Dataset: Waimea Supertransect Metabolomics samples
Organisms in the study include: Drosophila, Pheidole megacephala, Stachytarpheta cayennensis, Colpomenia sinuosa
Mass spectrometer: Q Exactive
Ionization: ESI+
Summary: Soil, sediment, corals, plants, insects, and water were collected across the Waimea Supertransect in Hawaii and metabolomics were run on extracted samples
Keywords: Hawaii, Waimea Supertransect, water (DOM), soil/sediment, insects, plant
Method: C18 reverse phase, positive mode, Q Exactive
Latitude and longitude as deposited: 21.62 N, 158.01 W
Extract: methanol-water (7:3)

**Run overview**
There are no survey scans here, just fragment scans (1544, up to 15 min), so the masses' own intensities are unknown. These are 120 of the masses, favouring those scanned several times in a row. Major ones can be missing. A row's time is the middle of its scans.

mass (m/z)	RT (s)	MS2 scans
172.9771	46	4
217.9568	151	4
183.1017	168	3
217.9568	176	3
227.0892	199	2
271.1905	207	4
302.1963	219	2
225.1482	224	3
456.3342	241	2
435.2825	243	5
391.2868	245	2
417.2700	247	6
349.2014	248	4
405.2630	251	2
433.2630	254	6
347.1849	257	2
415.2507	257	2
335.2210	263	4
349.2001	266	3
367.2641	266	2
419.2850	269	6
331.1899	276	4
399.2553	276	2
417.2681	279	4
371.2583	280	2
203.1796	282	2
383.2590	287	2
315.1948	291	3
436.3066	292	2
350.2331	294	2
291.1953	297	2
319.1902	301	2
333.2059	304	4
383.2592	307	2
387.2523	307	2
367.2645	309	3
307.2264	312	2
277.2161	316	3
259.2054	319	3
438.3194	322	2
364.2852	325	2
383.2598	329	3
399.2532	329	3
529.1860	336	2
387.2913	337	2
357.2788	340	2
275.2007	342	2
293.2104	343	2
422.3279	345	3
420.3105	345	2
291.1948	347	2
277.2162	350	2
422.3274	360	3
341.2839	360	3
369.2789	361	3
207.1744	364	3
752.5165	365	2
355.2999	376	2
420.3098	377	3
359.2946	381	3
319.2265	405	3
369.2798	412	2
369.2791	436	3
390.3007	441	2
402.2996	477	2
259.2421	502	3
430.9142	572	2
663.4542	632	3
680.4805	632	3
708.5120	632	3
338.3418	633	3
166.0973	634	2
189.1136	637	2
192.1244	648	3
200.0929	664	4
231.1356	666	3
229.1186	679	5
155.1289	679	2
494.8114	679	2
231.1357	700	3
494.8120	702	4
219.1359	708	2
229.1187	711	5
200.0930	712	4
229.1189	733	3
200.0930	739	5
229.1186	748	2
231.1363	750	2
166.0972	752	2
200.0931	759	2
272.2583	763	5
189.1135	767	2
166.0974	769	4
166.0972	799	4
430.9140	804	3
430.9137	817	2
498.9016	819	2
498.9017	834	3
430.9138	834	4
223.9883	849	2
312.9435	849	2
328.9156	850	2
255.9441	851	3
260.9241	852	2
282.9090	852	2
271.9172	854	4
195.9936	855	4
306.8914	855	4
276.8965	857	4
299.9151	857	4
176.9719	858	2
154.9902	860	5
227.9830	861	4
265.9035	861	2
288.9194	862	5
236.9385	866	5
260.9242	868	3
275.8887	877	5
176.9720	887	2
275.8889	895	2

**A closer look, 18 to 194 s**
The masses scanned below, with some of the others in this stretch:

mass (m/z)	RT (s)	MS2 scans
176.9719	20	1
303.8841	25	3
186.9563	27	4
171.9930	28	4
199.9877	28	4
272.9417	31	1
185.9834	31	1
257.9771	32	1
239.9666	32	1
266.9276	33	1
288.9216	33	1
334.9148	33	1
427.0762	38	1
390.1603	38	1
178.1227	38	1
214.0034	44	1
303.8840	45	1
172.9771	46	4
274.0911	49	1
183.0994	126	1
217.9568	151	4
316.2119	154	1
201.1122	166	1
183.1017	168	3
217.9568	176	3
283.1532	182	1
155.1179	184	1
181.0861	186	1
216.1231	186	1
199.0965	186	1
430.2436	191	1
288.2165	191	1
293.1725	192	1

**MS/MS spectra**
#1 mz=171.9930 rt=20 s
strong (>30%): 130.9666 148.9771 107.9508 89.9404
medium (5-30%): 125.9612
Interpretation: Reads as inorganic or metal-containing ion. Confidence 0.80.

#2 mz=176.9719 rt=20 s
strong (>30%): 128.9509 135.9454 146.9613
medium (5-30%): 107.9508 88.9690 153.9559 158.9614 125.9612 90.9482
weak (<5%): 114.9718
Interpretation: Reads as inorganic or metal-containing ion. Confidence 0.80.

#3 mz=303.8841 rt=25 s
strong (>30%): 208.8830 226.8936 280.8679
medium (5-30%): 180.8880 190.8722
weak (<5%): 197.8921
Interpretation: Reads as inorganic or metal-containing ion. Confidence 0.80.

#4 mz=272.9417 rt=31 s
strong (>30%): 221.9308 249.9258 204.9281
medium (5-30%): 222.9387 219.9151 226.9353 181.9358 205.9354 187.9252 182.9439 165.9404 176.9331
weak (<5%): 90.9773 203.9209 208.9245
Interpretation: Reads as inorganic or metal-containing ion. Confidence 0.80.

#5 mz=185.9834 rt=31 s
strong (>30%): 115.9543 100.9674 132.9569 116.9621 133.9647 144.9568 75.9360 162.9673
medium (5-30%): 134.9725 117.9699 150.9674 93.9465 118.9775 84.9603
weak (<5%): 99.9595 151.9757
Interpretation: Reads as inorganic or metal-containing ion. Confidence 0.80.

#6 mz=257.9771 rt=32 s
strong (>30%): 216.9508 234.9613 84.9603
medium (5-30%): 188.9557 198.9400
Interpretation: Reads as inorganic or metal-containing ion. Confidence 0.80.

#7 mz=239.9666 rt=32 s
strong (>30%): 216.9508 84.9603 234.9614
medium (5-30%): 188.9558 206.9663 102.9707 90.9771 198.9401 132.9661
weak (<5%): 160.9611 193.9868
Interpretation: Reads as inorganic or metal-containing ion. Confidence 0.80.

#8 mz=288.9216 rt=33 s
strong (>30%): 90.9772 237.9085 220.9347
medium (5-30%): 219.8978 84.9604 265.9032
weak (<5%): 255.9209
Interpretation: Reads as inorganic or metal-containing ion. Confidence 0.80.

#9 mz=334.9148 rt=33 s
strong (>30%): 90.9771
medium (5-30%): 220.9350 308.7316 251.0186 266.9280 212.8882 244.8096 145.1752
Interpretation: Reads as inorganic or metal-containing ion. This scan alone may not settle the call. Confidence 0.78.

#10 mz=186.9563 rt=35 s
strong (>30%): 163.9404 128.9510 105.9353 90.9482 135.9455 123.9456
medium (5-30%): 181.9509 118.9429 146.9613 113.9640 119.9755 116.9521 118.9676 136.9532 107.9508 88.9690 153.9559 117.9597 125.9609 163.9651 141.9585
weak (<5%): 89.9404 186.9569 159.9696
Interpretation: Reads as inorganic or metal-containing ion. Confidence 0.80.

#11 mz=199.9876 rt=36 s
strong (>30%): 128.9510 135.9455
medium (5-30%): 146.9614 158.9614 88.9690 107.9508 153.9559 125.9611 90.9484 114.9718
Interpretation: Reads as inorganic or metal-containing ion. Confidence 0.80.

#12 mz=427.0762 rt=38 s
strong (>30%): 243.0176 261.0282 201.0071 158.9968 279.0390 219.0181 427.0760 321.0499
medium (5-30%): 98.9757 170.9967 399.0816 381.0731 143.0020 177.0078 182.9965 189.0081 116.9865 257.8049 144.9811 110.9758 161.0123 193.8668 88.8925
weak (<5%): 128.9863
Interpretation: Reads as metal adduct ion. Confidence 0.58.

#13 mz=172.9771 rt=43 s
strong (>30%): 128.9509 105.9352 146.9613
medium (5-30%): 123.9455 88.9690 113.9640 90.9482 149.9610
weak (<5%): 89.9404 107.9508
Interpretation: Reads as inorganic or metal-containing ion. Confidence 0.80.

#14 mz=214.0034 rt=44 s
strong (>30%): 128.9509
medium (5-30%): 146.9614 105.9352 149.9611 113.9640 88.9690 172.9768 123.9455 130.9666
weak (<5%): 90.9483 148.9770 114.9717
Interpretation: Reads as inorganic or metal-containing ion. Confidence 0.80.

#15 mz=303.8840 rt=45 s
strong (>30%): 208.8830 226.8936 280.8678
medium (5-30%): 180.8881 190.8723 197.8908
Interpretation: Reads as inorganic or metal-containing ion. Confidence 0.80.

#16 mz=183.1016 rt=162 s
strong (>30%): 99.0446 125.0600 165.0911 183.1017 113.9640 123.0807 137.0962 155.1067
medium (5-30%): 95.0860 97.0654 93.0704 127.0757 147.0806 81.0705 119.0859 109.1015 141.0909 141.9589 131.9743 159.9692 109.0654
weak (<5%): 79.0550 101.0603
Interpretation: Composition C10H15O3+; not identified further. Confidence 1.00.
Peak formulas, by exact mass: 79.0550 C6H7+ | 81.0705 C6H9+ | 93.0704 C7H9+ | 95.0860 C7H11+ | 97.0654 C6H9O+ | 99.0446 C5H7O2+ | 101.0603 C5H9O2+ | 109.0654 C7H9O+ | 109.1015 C8H13+ | 119.0859 C9H11+ | 123.0807 C8H11O+ | 125.0600 C7H9O2+ | 127.0757 C7H11O2+ | 137.0962 C9H13O+ | 141.0909 C8H13O2+ | 147.0806 C10H11O+ | 155.1067 C9H15O2+ | 165.0911 C10H13O2+ | 183.1017 precursor

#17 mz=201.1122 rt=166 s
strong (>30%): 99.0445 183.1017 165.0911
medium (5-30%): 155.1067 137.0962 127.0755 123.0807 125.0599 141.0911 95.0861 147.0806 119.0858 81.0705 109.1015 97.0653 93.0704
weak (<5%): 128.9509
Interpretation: Composition C10H17O4+; not identified further. Confidence 1.00.
Peak formulas, by exact mass: 81.0705 C6H9+ | 93.0704 C7H9+ | 95.0861 C7H11+ | 97.0653 C6H9O+ | 99.0445 C5H7O2+ | 109.1015 C8H13+ | 119.0858 C9H11+ | 123.0807 C8H11O+ | 125.0599 C7H9O2+ | 127.0755 C7H11O2+ | 137.0962 C9H13O+ | 141.0911 C8H13O2+ | 147.0806 C10H11O+ | 155.1067 C9H15O2+ | 165.0911 C10H13O2+ | 183.1017 C10H15O3+

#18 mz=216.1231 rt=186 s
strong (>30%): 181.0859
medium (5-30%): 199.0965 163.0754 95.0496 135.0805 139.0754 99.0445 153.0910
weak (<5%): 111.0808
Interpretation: Composition C10H18NO4+; not identified further. Confidence 1.00.
Peak formulas, by exact mass: 95.0496 C6H7O+ | 99.0445 C5H7O2+ | 111.0808 C7H11O+ | 135.0805 C9H11O+ | 139.0754 C8H11O2+ | 153.0910 C9H13O2+ | 163.0754 C10H11O2+ | 181.0859 C10H13O3+ | 199.0965 C10H15O4+

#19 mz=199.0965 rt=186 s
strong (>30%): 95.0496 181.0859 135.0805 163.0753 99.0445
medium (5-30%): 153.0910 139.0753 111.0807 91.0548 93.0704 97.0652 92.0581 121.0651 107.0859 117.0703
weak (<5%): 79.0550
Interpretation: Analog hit: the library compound | CC=CC(CC(=O)O)CC(=O)O | [M+H]+ | delta +26.0157 | +C2H2. That gives C10H14O4 ([M+H]+). Treat the relationship as a lead only.
Peak formulas, by exact mass: 79.0550 C6H7+ | 91.0548 C7H7+ | 95.0496 C6H7O+ | 107.0859 C8H11+ | 111.0807 C7H11O+ | 117.0703 C9H9+ | 121.0651 C8H9O+ | 135.0805 C9H11O+ | 139.0753 C8H11O2+ | 153.0910 C9H13O2+ | 163.0753 C10H11O2+ | 181.0859 C10H13O3+

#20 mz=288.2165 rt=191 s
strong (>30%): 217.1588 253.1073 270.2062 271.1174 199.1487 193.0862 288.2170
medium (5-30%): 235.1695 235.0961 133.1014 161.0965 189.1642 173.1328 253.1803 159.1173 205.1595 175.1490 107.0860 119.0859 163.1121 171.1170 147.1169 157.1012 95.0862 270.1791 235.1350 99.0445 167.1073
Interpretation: Composition C15H30NO4+; not identified further. Confidence 0.90.
Peak formulas, by exact mass: 95.0862 C7H11+ | 99.0445 C5H7O2+ | 107.0860 C8H11+ | 119.0859 C9H11+ | 133.1014 C10H13+ | 147.1169 C11H15+ | 157.1012 C12H13+ | 159.1173 C12H15+ | 171.1170 C13H15+ | 173.1328 C13H17+ | 175.1490 C13H19+ | 189.1642 C14H21+ | 199.1487 C15H19+ | 205.1595 C14H21O+ | 217.1588 C15H21O+ | 235.1695 C15H23O2+ | 253.1803 C15H25O3+ | 270.2062 C15H28NO3+ | 288.2170 precursor

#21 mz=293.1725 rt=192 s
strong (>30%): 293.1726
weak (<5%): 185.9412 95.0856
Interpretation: Tentative composition C15H26NaO4+. This ion alone may not settle the call.

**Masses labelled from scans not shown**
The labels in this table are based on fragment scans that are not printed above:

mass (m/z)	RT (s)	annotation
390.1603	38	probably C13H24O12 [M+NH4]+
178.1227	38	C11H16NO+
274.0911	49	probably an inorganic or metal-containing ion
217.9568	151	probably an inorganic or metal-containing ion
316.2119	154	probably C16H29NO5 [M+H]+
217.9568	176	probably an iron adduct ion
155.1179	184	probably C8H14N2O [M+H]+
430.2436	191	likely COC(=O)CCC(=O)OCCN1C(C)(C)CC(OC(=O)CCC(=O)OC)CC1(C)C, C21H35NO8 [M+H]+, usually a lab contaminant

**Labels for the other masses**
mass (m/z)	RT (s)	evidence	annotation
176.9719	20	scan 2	probably an inorganic or metal-containing ion
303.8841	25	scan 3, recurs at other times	probably an inorganic or metal-containing ion (perhaps background, or a peak's tail)
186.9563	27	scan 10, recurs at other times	probably an inorganic or metal-containing ion (perhaps background, or a peak's tail)
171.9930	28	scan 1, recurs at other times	probably an inorganic or metal-containing ion (perhaps background, or a peak's tail)
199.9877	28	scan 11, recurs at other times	probably an inorganic or metal-containing ion (perhaps background, or a peak's tail)
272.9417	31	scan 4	probably an inorganic or metal-containing ion
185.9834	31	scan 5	probably an inorganic or metal-containing ion
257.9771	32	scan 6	probably an inorganic or metal-containing ion
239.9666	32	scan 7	probably an inorganic or metal-containing ion
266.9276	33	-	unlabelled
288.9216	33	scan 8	probably an inorganic or metal-containing ion
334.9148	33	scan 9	probably an inorganic or metal-containing ion
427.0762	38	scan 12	probably a metal adduct ion
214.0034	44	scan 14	probably an inorganic or metal-containing ion
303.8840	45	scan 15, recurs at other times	probably an inorganic or metal-containing ion (perhaps background, or a peak's tail)
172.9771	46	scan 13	probably an inorganic or metal-containing ion
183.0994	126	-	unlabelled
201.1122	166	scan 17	C10H17O4+
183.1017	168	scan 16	C10H15O3+
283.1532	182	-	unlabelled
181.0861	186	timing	probably [M+H-H2O]+ of the molecule that gives 199.0965 (C10H14O4)
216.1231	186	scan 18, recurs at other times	C10H18NO4+ (perhaps background, or a peak's tail)
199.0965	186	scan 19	probably C10H14O4 [M+H]+
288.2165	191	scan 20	C15H30NO4+
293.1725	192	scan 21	tentatively C15H26NaO4+

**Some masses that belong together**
- At 186 s, 2 masses probably come from one molecule, C10H14O4: 199.0965 [M+H]+ and 181.0861 [M+H-H2O]+.